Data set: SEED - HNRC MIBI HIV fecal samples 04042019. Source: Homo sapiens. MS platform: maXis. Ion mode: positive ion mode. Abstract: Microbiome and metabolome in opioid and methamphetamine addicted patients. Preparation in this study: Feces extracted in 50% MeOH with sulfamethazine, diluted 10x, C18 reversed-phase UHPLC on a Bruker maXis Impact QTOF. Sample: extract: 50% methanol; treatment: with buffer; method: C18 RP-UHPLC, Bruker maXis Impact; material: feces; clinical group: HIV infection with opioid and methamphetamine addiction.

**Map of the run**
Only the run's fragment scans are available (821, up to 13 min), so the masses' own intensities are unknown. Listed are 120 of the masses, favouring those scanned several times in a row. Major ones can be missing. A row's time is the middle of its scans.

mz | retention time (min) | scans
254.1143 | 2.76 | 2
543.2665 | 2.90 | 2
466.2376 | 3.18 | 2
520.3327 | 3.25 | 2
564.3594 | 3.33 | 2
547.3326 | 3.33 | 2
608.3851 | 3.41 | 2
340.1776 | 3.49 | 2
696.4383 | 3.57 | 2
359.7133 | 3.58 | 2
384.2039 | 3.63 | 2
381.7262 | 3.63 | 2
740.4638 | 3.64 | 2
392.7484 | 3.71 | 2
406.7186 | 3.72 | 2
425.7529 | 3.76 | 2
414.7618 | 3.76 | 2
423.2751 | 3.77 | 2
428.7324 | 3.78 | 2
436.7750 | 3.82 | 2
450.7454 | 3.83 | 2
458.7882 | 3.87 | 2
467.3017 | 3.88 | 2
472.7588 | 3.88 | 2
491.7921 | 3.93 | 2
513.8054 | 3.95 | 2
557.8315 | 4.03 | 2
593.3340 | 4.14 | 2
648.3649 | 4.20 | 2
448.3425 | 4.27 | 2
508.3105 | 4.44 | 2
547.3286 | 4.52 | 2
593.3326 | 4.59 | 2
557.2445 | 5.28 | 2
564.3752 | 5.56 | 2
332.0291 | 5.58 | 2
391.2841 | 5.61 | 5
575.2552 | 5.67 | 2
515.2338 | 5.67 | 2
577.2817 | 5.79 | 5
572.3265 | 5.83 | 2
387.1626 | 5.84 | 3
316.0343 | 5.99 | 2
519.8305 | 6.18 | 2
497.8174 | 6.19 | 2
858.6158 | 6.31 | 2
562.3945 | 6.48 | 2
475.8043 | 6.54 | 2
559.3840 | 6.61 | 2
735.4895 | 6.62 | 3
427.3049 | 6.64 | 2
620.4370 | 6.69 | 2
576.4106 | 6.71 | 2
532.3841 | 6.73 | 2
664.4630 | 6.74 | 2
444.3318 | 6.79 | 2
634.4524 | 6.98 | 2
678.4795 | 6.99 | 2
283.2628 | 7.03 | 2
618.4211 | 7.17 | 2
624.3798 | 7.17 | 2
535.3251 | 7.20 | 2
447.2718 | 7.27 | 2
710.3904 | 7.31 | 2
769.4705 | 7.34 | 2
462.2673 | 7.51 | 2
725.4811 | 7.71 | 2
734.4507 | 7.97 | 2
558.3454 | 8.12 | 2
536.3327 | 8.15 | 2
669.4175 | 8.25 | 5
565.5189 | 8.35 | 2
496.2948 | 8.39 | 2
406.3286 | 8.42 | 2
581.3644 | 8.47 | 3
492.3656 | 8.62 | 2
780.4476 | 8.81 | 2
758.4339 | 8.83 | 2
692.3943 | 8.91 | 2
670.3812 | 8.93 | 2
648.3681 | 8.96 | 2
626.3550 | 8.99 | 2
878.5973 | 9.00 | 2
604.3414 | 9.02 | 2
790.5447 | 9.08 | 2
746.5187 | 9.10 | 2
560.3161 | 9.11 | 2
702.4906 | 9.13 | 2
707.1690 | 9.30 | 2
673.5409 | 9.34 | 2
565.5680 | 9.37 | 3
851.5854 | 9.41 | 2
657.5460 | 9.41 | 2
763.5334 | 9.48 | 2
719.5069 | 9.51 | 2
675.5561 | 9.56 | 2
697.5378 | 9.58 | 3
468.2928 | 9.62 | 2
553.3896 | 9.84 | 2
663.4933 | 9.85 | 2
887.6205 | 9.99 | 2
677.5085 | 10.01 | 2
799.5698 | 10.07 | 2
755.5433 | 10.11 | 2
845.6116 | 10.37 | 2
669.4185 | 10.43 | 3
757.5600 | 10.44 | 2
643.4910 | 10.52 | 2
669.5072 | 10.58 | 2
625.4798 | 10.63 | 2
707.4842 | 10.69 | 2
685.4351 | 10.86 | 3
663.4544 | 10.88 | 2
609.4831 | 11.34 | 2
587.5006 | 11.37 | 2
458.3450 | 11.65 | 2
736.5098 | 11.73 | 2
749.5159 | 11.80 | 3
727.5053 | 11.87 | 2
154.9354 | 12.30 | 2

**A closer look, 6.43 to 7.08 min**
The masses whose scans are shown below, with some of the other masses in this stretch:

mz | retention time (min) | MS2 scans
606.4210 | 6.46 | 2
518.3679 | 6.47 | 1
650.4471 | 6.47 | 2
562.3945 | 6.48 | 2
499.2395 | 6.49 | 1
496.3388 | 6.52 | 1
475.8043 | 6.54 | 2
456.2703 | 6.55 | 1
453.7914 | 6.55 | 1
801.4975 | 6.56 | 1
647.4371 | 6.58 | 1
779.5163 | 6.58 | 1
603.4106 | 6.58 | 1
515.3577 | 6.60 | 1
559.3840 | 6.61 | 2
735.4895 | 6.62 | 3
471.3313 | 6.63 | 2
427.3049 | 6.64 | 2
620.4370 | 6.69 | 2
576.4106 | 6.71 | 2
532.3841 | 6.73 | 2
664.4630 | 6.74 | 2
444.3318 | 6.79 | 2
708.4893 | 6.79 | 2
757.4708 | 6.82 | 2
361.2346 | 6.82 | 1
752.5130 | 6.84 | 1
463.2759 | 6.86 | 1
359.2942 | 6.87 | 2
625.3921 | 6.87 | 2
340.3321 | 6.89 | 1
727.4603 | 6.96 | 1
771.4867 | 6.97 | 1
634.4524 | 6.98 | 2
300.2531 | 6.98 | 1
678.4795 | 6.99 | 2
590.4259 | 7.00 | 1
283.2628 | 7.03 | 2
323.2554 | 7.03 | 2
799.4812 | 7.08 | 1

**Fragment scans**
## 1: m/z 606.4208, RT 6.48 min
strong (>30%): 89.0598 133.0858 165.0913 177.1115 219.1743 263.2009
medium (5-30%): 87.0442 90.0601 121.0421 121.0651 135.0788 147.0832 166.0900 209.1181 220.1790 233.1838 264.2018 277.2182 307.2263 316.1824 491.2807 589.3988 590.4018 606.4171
Likely formula C31H56O10 ([M+NH4]+, ion C31H60NO10+). Estimated probability 0.96.
Assigned peaks:
- m/z 87.0442 C4H7O2+
- m/z 89.0598 C4H9O2+
- m/z 121.0651 C8H9O+
- m/z 133.0858 C6H13O3+
- m/z 165.0913 C10H13O2+
- m/z 177.1115 C8H17O4+
- m/z 219.1743 C15H23O+
- m/z 263.2009 C17H27O2+
- m/z 307.2263 C19H31O3+
- m/z 316.1824 C23H24O+•
- m/z 606.4171 C31H60NO10+ (precursor)
Chance of each structure for C31H56O10 [M+NH4]+:
- CCCCCCCc1ccc(OCCOCCOCCOCCOCCOCCOCCOCCOCCO)cc1 (in silico) (11%)
- CC(C)CC(C)(C)c1ccc(OCCOCCOCCOCCOCCOCCOCCOCCOCCO)cc1 (in silico) (6%)
- none of these (83%)

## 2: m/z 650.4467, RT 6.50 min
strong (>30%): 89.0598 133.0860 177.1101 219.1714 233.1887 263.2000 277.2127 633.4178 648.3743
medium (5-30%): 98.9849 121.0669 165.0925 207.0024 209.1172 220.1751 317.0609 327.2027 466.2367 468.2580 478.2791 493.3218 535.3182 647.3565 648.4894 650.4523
The ion is C33H64NO11+. This scan alone may not settle the call.

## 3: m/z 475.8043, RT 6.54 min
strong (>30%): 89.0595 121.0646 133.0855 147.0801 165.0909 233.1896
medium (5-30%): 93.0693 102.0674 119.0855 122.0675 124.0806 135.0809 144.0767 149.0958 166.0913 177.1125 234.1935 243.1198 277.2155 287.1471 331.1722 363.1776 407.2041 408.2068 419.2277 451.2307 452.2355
By mass alone: 165.0909 C10H13O2+, 149.0958 C10H13O+, 133.0855 C6H13O3+, 121.0646 C8H9O+, 119.0855 C9H11+, 93.0693 C7H9+, 89.0595 C4H9O2+. Possible markers: 133.0855 (polyethylene glycol unit), 89.0595 (polyethylene glycol unit).

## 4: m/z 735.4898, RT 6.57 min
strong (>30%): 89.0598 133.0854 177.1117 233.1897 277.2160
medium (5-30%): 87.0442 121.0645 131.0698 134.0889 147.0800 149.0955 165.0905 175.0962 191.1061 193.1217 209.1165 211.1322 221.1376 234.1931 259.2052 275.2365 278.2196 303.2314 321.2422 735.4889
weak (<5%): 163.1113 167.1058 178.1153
Tentatively CCCCCCCCc1ccc(OCCOCCOCCOCCOCCOCCOCCOCCOCCOCCOCCOCCO)cc1 or a related isomer (C38H70O13, [M+H]+). Estimated probability 0.51.
Assigned peaks:
- m/z 87.0442 C4H7O2+
- m/z 89.0598 C4H9O2+
- m/z 121.0645 C8H9O+
- m/z 131.0698 C6H11O3+
- m/z 133.0854 C6H13O3+
- m/z 147.0800 C10H11O+
- m/z 149.0955 C10H13O+
- m/z 163.1113 C11H15O+
- m/z 165.0905 C10H13O2+
- m/z 167.1058 C10H15O2+
- m/z 175.0962 C8H15O4+
- m/z 177.1117 C8H17O4+
- m/z 191.1061 C12H15O2+
- m/z 193.1217 C12H17O2+
- m/z 209.1165 C12H17O3+
- m/z 211.1322 C12H19O3+
- m/z 221.1376 C10H21O5+
- m/z 233.1897 C16H25O+
- m/z 259.2052 C18H27O+
- m/z 275.2365 C19H31O+
- m/z 277.2160 C18H29O2+
- m/z 303.2314 C20H31O2+
- m/z 321.2422 C20H33O3+
- m/z 735.4889 C38H71O13+ (precursor)

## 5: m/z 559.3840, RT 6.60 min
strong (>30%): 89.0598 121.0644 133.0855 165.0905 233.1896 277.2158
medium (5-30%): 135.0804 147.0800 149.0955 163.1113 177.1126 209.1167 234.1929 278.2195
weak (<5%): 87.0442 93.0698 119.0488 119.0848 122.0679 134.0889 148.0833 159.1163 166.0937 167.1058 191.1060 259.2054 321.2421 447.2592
Likely formula C30H54O9 ([M+H]+, ion C30H55O9+). Estimated probability 0.93.
Assigned peaks:
- m/z 87.0442 C4H7O2+
- m/z 89.0598 C4H9O2+
- m/z 121.0644 C8H9O+
- m/z 133.0855 C6H13O3+
- m/z 135.0804 C9H11O+
- m/z 147.0800 C10H11O+
- m/z 149.0955 C10H13O+
- m/z 163.1113 C11H15O+
- m/z 165.0905 C10H13O2+
- m/z 191.1060 C12H15O2+
- m/z 209.1167 C12H17O3+
- m/z 233.1896 C16H25O+
- m/z 259.2054 C18H27O+
- m/z 277.2158 C18H29O2+
- m/z 321.2421 C20H33O3+
- m/z 447.2592 C22H39O9+
Chance of each structure for C30H54O9 [M+H]+:
- Anapoe-X-114, CC(C)(C)CC(C)(C)c1ccc(OCCOCCOCCOCCOCCOCCOCCOCCO)cc1 (38%)
- CCCCCCCCc1ccc(OCCOCCOCCOCCOCCOCCOCCOCCO)cc1 (15%)
- none of these (47%)

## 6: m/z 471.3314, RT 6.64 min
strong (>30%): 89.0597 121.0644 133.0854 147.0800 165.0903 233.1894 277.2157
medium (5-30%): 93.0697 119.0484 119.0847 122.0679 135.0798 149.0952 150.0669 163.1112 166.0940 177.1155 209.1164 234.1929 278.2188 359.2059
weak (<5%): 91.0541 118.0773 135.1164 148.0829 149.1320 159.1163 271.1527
Tentatively CC(C)(C)CC(C)(C)c1ccc(OCCOCCOCCOCCOCCOCCO)cc1 (C26H46O7, [M+H]+). Estimated probability 0.64. Likely class: Benzene and substituted derivatives.
Assigned peaks:
- m/z 91.0541 C7H7+
- m/z 93.0697 C7H9+
- m/z 119.0484 C8H7O+
- m/z 119.0847 C9H11+
- m/z 121.0644 C8H9O+
- m/z 135.0798 C9H11O+
- m/z 147.0800 C10H11O+
- m/z 149.0952 C10H13O+
- m/z 159.1163 C12H15+
- m/z 163.1112 C11H15O+
- m/z 165.0903 C10H13O2+
- m/z 209.1164 C12H17O3+
- m/z 233.1894 C16H25O+
- m/z 277.2157 C18H29O2+
- m/z 359.2059 C18H31O7+
Chance of each structure for C26H46O7 [M+H]+:
- CC(C)(C)CC(C)(C)c1ccc(OCCOCCOCCOCCOCCOCCO)cc1 (64%)
- none of these (36%)

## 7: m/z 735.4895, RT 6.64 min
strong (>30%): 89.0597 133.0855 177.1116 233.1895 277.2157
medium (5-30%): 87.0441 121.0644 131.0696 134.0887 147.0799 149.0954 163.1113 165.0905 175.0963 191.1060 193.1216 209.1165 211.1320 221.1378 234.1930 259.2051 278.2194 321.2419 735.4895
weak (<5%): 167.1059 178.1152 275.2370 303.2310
Tentatively CCCCCCCCc1ccc(OCCOCCOCCOCCOCCOCCOCCOCCOCCOCCOCCOCCO)cc1 or a related isomer (C38H70O13, [M+H]+). Estimated probability 0.51.
Assigned peaks:
- m/z 87.0441 C4H7O2+
- m/z 89.0597 C4H9O2+
- m/z 121.0644 C8H9O+
- m/z 131.0696 C6H11O3+
- m/z 133.0855 C6H13O3+
- m/z 147.0799 C10H11O+
- m/z 149.0954 C10H13O+
- m/z 163.1113 C11H15O+
- m/z 165.0905 C10H13O2+
- m/z 167.1059 C10H15O2+
- m/z 175.0963 C8H15O4+
- m/z 177.1116 C8H17O4+
- m/z 191.1060 C12H15O2+
- m/z 193.1216 C12H17O2+
- m/z 209.1165 C12H17O3+
- m/z 211.1320 C12H19O3+
- m/z 221.1378 C10H21O5+
- m/z 233.1895 C16H25O+
- m/z 259.2051 C18H27O+
- m/z 275.2370 C19H31O+
- m/z 277.2157 C18H29O2+
- m/z 303.2310 C20H31O2+
- m/z 321.2419 C20H33O3+
- m/z 735.4895 C38H71O13+ (precursor)

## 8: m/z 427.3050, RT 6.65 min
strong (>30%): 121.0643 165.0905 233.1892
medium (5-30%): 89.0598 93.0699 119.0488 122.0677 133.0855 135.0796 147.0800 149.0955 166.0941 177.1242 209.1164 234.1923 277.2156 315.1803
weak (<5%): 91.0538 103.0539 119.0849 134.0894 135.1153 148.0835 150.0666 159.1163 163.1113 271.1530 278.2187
[M+H]+ of C24H42O6, probably CC(C)(C)CC(C)(C)c1ccc(OCCOCCOCCOCCOCCO)cc1. Estimated probability 0.72.
Assigned peaks:
- m/z 91.0538 C7H7+
- m/z 93.0699 C7H9+
- m/z 119.0488 C8H7O+
- m/z 119.0849 C9H11+
- m/z 121.0643 C8H9O+
- m/z 135.0796 C9H11O+
- m/z 147.0800 C10H11O+
- m/z 149.0955 C10H13O+
- m/z 165.0905 C10H13O2+
- m/z 209.1164 C12H17O3+
- m/z 233.1892 C16H25O+ (*CCOc1ccc(C(C)(C)CC(C)(C)C)cc1)
- m/z 277.2156 C18H29O2+ (*CCOCCOc1ccc(C(C)(C)CC(C)(C)C)cc1)
- m/z 315.1803 C16H27O6+ (*c1ccc(OCCOCCOCCOCCOCCO)cc1)
Chance of each structure for C24H42O6 [M+H]+:
- CC(C)(C)CC(C)(C)c1ccc(OCCOCCOCCOCCOCCO)cc1 (72%)
- CCCCCC(C)(C)c1ccc(OCCOCCOCCOCCOCCO)cc1 (3%)
- none of these (25%)

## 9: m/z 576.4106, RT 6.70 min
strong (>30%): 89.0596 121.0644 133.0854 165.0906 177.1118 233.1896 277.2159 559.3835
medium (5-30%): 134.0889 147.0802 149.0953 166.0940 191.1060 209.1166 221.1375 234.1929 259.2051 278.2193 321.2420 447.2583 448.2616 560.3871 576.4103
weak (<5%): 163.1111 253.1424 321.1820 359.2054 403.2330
Tentatively Anapoe-X-114, CC(C)(C)CC(C)(C)c1ccc(OCCOCCOCCOCCOCCOCCOCCOCCO)cc1 (C30H54O9, [M+NH4]+). Estimated probability 0.59.
Assigned peaks:
- m/z 89.0596 C4H9O2+
- m/z 121.0644 C8H9O+
- m/z 133.0854 C6H13O3+
- m/z 147.0802 C10H11O+
- m/z 149.0953 C10H13O+
- m/z 163.1111 C11H15O+
- m/z 165.0906 C10H13O2+
- m/z 177.1118 C8H17O4+
- m/z 191.1060 C12H15O2+
- m/z 209.1166 C12H17O3+
- m/z 221.1375 C10H21O5+
- m/z 233.1896 C16H25O+
- m/z 259.2051 C18H27O+
- m/z 277.2159 C18H29O2+
- m/z 359.2054 C18H31O7+
- m/z 447.2583 C22H39O9+
- m/z 559.3835 C30H55O9+ loss of NH3
- m/z 576.4103 C30H58NO9+ (precursor)
Chance of each structure for C30H54O9 [M+NH4]+:
- Anapoe-X-114, CC(C)(C)CC(C)(C)c1ccc(OCCOCCOCCOCCOCCOCCOCCOCCO)cc1 (59%)
- none of these (41%)

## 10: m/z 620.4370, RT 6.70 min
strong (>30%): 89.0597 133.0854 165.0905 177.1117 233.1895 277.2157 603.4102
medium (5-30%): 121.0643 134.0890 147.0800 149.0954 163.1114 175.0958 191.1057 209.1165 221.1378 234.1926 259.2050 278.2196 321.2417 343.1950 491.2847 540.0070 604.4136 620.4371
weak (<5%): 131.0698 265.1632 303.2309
Likely formula C32H58O10 ([M+NH4]+, ion C32H62NO10+). Estimated probability 0.97. Likely class: Benzene and substituted derivatives.
Assigned peaks:
- m/z 89.0597 C4H9O2+
- m/z 121.0643 C8H9O+
- m/z 131.0698 C6H11O3+
- m/z 133.0854 C6H13O3+
- m/z 147.0800 C10H11O+
- m/z 149.0954 C10H13O+
- m/z 163.1114 C11H15O+
- m/z 165.0905 C10H13O2+
- m/z 175.0958 C8H15O4+
- m/z 177.1117 C8H17O4+
- m/z 191.1057 C12H15O2+
- m/z 209.1165 C12H17O3+
- m/z 221.1378 C10H21O5+
- m/z 233.1895 C16H25O+
- m/z 259.2050 C18H27O+
- m/z 265.1632 C12H25O6+
- m/z 277.2157 C18H29O2+
- m/z 303.2309 C20H31O2+
- m/z 321.2417 C20H33O3+
- m/z 343.1950 C14H31O9+
- m/z 491.2847 C24H43O10+
- m/z 603.4102 C32H59O10+ loss of NH3
- m/z 620.4371 C32H62NO10+ (precursor)
Chance of each structure for C32H58O10 [M+NH4]+:
- Igepal CA, CC(C)(C)CC(C)(C)c1ccc(OCCOCCOCCOCCOCCOCCOCCOCCOCCO)cc1 (44%)
- CCCCCCCCc1ccc(OCCOCCOCCOCCOCCOCCOCCOCCOCCO)cc1 (14%)
- none of these (42%)

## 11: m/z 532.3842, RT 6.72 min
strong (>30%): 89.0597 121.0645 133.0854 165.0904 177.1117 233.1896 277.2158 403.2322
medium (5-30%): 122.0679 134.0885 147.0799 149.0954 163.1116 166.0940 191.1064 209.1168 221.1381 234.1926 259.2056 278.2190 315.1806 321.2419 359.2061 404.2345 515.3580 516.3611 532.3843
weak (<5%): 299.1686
The ion is C28H54NO8+. Estimated probability 1.00.
Assigned peaks:
- m/z 121.0645 C8H9O+
- m/z 147.0799 C10H11O+
- m/z 149.0954 C10H13O+
- m/z 163.1116 C11H15O+
- m/z 165.0904 C10H13O2+
- m/z 191.1064 C12H15O2+
- m/z 209.1168 C12H17O3+
- m/z 233.1896 C16H25O+
- m/z 259.2056 C18H27O+
- m/z 277.2158 C18H29O2+
- m/z 299.1686 C12H27O8+
- m/z 315.1806 C16H27O6+
- m/z 359.2061 C18H31O7+
- m/z 403.2322 C20H35O8+
- m/z 515.3580 C28H51O8+ loss of NH3
- m/z 532.3843 C28H54NO8+ (precursor)

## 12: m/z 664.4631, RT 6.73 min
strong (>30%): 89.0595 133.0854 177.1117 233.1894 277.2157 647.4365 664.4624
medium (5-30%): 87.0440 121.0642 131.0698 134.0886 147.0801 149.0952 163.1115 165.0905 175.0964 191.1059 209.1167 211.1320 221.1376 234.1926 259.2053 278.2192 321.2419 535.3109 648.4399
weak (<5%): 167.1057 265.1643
Likely formula C34H62O11 ([M+NH4]+, ion C34H66NO11+). Estimated probability 0.95.
Assigned peaks:
- m/z 87.0440 C4H7O2+
- m/z 89.0595 C4H9O2+
- m/z 121.0642 C8H9O+
- m/z 131.0698 C6H11O3+
- m/z 133.0854 C6H13O3+
- m/z 147.0801 C10H11O+
- m/z 149.0952 C10H13O+
- m/z 163.1115 C11H15O+
- m/z 165.0905 C10H13O2+
- m/z 167.1057 C10H15O2+
- m/z 175.0964 C8H15O4+
- m/z 177.1117 C8H17O4+
- m/z 191.1059 C12H15O2+
- m/z 209.1167 C12H17O3+
- m/z 211.1320 C12H19O3+
- m/z 221.1376 C10H21O5+
- m/z 233.1894 C16H25O+
- m/z 259.2053 C18H27O+
- m/z 265.1643 C12H25O6+
- m/z 277.2157 C18H29O2+
- m/z 321.2419 C20H33O3+
- m/z 535.3109 C26H47O11+
- m/z 647.4365 C34H63O11+ loss of NH3
- m/z 664.4624 C34H66NO11+ (precursor)
Chance of each structure for C34H62O11 [M+NH4]+:
- Oxtoxynol-10, CC(C)(C)CC(C)(C)c1ccc(OCCOCCOCCOCCOCCOCCOCCOCCOCCOCCO)cc1 (47%)
- CCCCCCCCc1ccc(OCCOCCOCCOCCOCCOCCOCCOCCOCCOCCO)cc1 (9%)
- CCCCCC(C)(C)c1ccc(OCCOCCOCCOCCOCCOCCOCCOCCOCCOCCO)cc1 (3%)
- none of these (41%)

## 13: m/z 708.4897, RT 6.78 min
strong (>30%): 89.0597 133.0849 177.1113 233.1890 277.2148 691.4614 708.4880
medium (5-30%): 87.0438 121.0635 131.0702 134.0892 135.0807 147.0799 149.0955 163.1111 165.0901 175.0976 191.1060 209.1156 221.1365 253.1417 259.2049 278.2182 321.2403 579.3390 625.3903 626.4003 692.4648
Tentatively Octoxynol-11, CC(C)(C)CC(C)(C)c1ccc(OCCOCCOCCOCCOCCOCCOCCOCCOCCOCCOCCO)cc1 (C36H66O12, [M+NH4]+). Estimated probability 0.56.
Assigned peaks:
- m/z 87.0438 C4H7O2+
- m/z 89.0597 C4H9O2+
- m/z 121.0635 C8H9O+
- m/z 131.0702 C6H11O3+
- m/z 133.0849 C6H13O3+
- m/z 135.0807 C9H11O+
- m/z 147.0799 C10H11O+
- m/z 149.0955 C10H13O+
- m/z 163.1111 C11H15O+
- m/z 165.0901 C10H13O2+
- m/z 177.1113 C8H17O4+
- m/z 191.1060 C12H15O2+
- m/z 209.1156 C12H17O3+
- m/z 233.1890 C16H25O+
- m/z 253.1417 C14H21O4+
- m/z 259.2049 C18H27O+
- m/z 277.2148 C18H29O2+
- m/z 321.2403 C20H33O3+
- m/z 691.4614 C36H67O12+ loss of NH3
- m/z 708.4880 C36H70NO12+ (precursor)
Chance of each structure for C36H66O12 [M+NH4]+:
- Octoxynol-11, CC(C)(C)CC(C)(C)c1ccc(OCCOCCOCCOCCOCCOCCOCCOCCOCCOCCOCCO)cc1 (56%)
- CCCCCCCCc1ccc(OCCOCCOCCOCCOCCOCCOCCOCCOCCOCCOCCO)cc1 (8%)
- none of these (36%)

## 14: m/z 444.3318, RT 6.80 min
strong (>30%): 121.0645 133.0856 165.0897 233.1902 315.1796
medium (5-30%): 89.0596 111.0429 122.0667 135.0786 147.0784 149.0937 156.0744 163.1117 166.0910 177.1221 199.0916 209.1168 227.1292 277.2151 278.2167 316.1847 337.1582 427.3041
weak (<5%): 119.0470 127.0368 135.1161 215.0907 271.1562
Tentatively CC(C)(C)CC(C)(C)c1ccc(OCCOCCOCCOCCOCCO)cc1 (C24H42O6, [M+NH4]+). Estimated probability 0.67. Likely class: Benzene and substituted derivatives.
Assigned peaks:
- m/z 111.0429 C6H7O2+
- m/z 121.0645 C8H9O+
- m/z 163.1117 C11H15O+
- m/z 165.0897 C10H13O2+
- m/z 209.1168 C12H17O3+
- m/z 215.0907 C10H15O5+
- m/z 233.1902 C16H25O+
- m/z 315.1796 C16H27O6+
- m/z 427.3041 C24H43O6+ loss of NH3
Chance of each structure for C24H42O6 [M+NH4]+:
- CC(C)(C)CC(C)(C)c1ccc(OCCOCCOCCOCCOCCO)cc1 (67%)
- CCCCCC(C)(C)c1ccc(OCCOCCOCCOCCOCCO)cc1 (4%)
- none of these (29%)

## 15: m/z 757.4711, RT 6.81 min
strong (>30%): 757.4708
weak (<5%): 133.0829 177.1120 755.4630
The ion is C38H70NaO13+. Another ion of the same compound would help confirm this.

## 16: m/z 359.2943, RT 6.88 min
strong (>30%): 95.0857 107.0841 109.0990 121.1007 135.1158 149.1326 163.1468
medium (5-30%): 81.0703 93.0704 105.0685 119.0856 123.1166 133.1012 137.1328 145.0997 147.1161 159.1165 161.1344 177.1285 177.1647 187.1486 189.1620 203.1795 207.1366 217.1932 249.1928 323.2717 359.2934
Tentatively Lithocholic acid, CC(CCC(=O)O)C1CCC2C3CCC4CC(O)CCC4(C)C3CCC12C or a related isomer (C24H40O3, [M+H-H2O]+). Estimated probability 0.53.
Assigned peaks:
- m/z 81.0703 C6H9+
- m/z 93.0704 C7H9+
- m/z 95.0857 C7H11+
- m/z 119.0856 C9H11+
- m/z 121.1007 C9H13+
- m/z 123.1166 C9H15+
- m/z 133.1012 C10H13+
- m/z 135.1158 C10H15+
- m/z 137.1328 C10H17+
- m/z 147.1161 C11H15+
- m/z 149.1326 C11H17+
- m/z 159.1165 C12H15+
- m/z 163.1468 C12H19+
- m/z 203.1795 C15H23+
- m/z 207.1366 C13H19O2+
- m/z 323.2717 C24H35+ loss of 2 H2O
- m/z 359.2934 C24H39O2+ (precursor)
Chance of each structure for C24H40O3 [M+H-H2O]+:
- Lithocholic acid, CC(CCC(=O)O)C1CCC2C3CCC4CC(O)CCC4(C)C3CCC12C (46%)
- CC(CCC(=O)O)C1CCC2C3CCC4CCCC(O)C4(C)C3CCC12C (4%)
- CC(CCC1CCC2C3CCC4CC(O)CCC4(C)C3CCC12C)C(=O)O (3%)
- none of these (47%)

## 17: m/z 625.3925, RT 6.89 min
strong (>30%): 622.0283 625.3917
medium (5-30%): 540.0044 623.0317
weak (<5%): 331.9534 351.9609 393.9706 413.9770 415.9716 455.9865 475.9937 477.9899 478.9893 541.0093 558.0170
Best ion formula, uncertain: C32H58NaO10+. Another ion of the same compound would help confirm this. Some main peaks are unassigned, so the spectrum may be mixed.

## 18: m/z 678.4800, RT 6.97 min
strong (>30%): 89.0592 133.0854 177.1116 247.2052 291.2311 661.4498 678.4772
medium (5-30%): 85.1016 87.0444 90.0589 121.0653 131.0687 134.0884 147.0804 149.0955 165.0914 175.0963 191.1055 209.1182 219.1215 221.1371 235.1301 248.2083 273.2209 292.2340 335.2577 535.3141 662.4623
Tentatively CCCCCCCCCc1ccc(OCCOCCOCCOCCOCCOCCOCCOCCOCCOCCO)cc1 or a related isomer (C35H64O11, [M+NH4]+). Estimated probability 0.51.
Assigned peaks:
- m/z 85.1016 C6H13+
- m/z 87.0444 C4H7O2+
- m/z 89.0592 C4H9O2+
- m/z 121.0653 C8H9O+
- m/z 133.0854 C6H13O3+
- m/z 147.0804 C10H11O+
- m/z 149.0955 C10H13O+
- m/z 165.0914 C10H13O2+
- m/z 175.0963 C8H15O4+
- m/z 177.1116 C8H17O4+
- m/z 191.1055 C12H15O2+
- m/z 209.1182 C15H15N+•
- m/z 219.1215 C10H19O5+
- m/z 221.1371 C10H21O5+
- m/z 247.2052 C17H27O+
- m/z 273.2209 C19H29O+
- m/z 291.2311 C19H31O2+
- m/z 335.2577 C21H35O3+
- m/z 661.4498 C35H65O11+ loss of NH3
- m/z 678.4772 C35H68NO11+ (precursor)
Chance of each structure for C35H64O11 [M+NH4]+:
- CCCCCCCCCc1ccc(OCCOCCOCCOCCOCCOCCOCCOCCOCCOCCO)cc1 (27%)
- CCCCCCC(C)(C)c1ccc(OCCOCCOCCOCCOCCOCCOCCOCCOCCOCCO)cc1 (16%)
- CC(C)CC(C)CC(C)c1ccc(OCCOCCOCCOCCOCCOCCOCCOCCOCCOCCO)cc1 (4%)
- none of these (53%)

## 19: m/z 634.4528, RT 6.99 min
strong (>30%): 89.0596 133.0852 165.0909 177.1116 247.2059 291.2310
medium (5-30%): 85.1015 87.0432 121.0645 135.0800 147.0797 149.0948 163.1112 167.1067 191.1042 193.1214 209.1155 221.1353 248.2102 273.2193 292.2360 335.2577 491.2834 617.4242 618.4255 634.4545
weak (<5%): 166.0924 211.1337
Formula C33H60O10, ion [M+NH4]+. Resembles Nonoxynol-9 (CCCCCCCCCc1ccc(OCCOCCOCCOCCOCCOCCOCCOCCOCCO)cc1) but not peak for peak; possibly an isomer. Belongs to Benzenoids > Phenol ethers.
Assigned peaks:
- m/z 85.1015 C6H13+
- m/z 87.0432 C4H7O2+
- m/z 89.0596 C4H9O2+
- m/z 121.0645 C8H9O+
- m/z 133.0852 C6H13O3+
- m/z 135.0800 C9H11O+
- m/z 147.0797 C10H11O+
- m/z 149.0948 C10H13O+
- m/z 163.1112 C11H15O+
- m/z 165.0909 C10H13O2+
- m/z 177.1116 C8H17O4+
- m/z 193.1214 C12H17O2+
- m/z 247.2059 C17H27O+
- m/z 273.2193 C19H29O+
- m/z 291.2310 C19H31O2+
- m/z 335.2577 C21H35O3+
- m/z 491.2834 C24H43O10+
- m/z 617.4242 C33H61O10+ loss of NH3
- m/z 634.4545 C33H64NO10+ (precursor)

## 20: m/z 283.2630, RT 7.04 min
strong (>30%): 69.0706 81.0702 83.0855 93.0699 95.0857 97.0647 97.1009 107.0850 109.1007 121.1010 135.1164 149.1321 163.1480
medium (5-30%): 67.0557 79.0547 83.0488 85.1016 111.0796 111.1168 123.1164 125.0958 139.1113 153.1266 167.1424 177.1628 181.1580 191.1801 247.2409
The ion is C18H35O2+. Estimated probability 1.00. Likely class: Fatty Acyls.
Assigned peaks:
- m/z 69.0706 C5H9+
- m/z 79.0547 C6H7+
- m/z 81.0702 C6H9+
- m/z 83.0488 C5H7O+
- m/z 83.0855 C6H11+
- m/z 85.1016 C6H13+
- m/z 93.0699 C7H9+
- m/z 95.0857 C7H11+
- m/z 97.0647 C6H9O+
- m/z 97.1009 C7H13+
- m/z 107.0850 C8H11+
- m/z 109.1007 C8H13+
- m/z 111.0796 C7H11O+
- m/z 111.1168 C8H15+
- m/z 121.1010 C9H13+
- m/z 123.1164 C9H15+
- m/z 125.0958 C8H13O+
- m/z 135.1164 C10H15+
- m/z 139.1113 C9H15O+
- m/z 149.1321 C11H17+
- m/z 153.1266 C10H17O+
- m/z 167.1424 C11H19O+
- m/z 181.1580 C12H21O+
- m/z 247.2409 C18H31+ loss of 2 H2O

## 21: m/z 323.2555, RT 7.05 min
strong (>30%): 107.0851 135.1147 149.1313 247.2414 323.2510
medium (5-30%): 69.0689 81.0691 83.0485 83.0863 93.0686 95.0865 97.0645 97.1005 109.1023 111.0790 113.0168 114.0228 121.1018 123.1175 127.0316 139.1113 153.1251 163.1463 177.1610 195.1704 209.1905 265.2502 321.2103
By mass alone: 149.1313 C11H17+, 107.0851 C8H11+, 97.1005 C7H13+, 97.0645 C6H9O+, 81.0691 C6H9+, 69.0689 C5H9+.

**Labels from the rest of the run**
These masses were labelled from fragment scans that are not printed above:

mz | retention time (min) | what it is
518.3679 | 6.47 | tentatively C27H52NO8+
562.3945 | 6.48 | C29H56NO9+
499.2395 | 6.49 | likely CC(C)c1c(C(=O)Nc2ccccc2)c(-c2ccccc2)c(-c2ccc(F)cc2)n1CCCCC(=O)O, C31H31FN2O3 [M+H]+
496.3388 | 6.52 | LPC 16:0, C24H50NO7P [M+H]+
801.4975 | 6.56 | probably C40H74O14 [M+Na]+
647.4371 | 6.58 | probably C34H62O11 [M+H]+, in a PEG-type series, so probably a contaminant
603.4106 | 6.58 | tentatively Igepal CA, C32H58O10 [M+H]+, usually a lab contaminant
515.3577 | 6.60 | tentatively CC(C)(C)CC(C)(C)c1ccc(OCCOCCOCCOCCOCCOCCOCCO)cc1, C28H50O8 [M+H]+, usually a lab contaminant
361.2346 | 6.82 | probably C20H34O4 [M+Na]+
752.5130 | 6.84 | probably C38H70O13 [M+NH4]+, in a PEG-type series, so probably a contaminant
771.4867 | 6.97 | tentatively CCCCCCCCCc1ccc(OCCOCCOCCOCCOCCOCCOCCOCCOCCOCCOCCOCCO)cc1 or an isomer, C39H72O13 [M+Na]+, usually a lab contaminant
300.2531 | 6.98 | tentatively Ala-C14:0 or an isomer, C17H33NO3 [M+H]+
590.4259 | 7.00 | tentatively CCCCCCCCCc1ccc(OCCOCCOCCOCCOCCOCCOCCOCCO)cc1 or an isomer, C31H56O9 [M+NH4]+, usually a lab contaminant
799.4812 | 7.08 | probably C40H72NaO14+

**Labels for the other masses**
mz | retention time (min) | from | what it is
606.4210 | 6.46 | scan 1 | probably C31H56O10 [M+NH4]+
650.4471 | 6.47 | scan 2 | probably C33H64NO11+
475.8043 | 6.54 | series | likely an ethoxylated polymer, one of a series with steps of C2H4O
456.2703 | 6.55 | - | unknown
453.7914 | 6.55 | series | likely an ethoxylated polymer, one of a series with steps of C2H4O
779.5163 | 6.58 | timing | probably [M+H]+ of the molecule that gives 801.4975 (C40H74O14)
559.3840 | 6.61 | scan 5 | probably C30H54O9 [M+H]+, in a PEG-type series, so probably a contaminant
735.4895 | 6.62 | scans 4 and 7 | tentatively CCCCCCCCc1ccc(OCCOCCOCCOCCOCCOCCOCCOCCOCCOCCOCCOCCO)cc1 or an isomer, C38H70O13 [M+H]+, usually a lab contaminant
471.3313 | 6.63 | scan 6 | tentatively CC(C)(C)CC(C)(C)c1ccc(OCCOCCOCCOCCOCCOCCO)cc1, C26H46O7 [M+H]+, usually a lab contaminant
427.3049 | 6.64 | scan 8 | likely CC(C)(C)CC(C)(C)c1ccc(OCCOCCOCCOCCOCCO)cc1, C24H42O6 [M+H]+, usually a lab contaminant
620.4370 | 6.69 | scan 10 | probably C32H58O10 [M+NH4]+, in a PEG-type series, so probably a contaminant
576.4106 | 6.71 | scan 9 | tentatively Anapoe-X-114, C30H54O9 [M+NH4]+, usually a lab contaminant
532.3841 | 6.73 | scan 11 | C28H54NO8+, in a PEG-type series, so probably a contaminant
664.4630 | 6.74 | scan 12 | probably C34H62O11 [M+NH4]+, in a PEG-type series, so probably a contaminant
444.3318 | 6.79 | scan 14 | tentatively CC(C)(C)CC(C)(C)c1ccc(OCCOCCOCCOCCOCCO)cc1, C24H42O6 [M+NH4]+, usually a lab contaminant
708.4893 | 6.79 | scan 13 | tentatively Octoxynol-11, C36H66O12 [M+NH4]+, usually a lab contaminant
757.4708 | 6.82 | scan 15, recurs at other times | probably C38H70NaO13+ (perhaps background, or a peak's tail)
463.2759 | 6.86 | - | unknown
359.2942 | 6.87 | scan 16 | tentatively Lithocholic acid or an isomer, C24H40O3 [M+H-H2O]+
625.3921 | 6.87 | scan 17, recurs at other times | tentatively C32H58NaO10+ (the spectrum may be mixed) (perhaps background, or a peak's tail)
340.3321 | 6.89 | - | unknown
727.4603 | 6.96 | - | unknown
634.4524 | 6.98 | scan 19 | tentatively Nonoxynol-9 or an isomer, C33H60O10 [M+NH4]+, usually a lab contaminant
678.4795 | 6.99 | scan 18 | tentatively CCCCCCCCCc1ccc(OCCOCCOCCOCCOCCOCCOCCOCCOCCOCCO)cc1 or an isomer, C35H64O11 [M+NH4]+, usually a lab contaminant
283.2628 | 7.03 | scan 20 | C18H35O2+
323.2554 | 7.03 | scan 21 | unknown

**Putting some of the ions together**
- At 6.56 min, 2 masses probably come from one molecule, C40H74O14: 801.4975 [M+Na]+ and 779.5163 [M+H]+.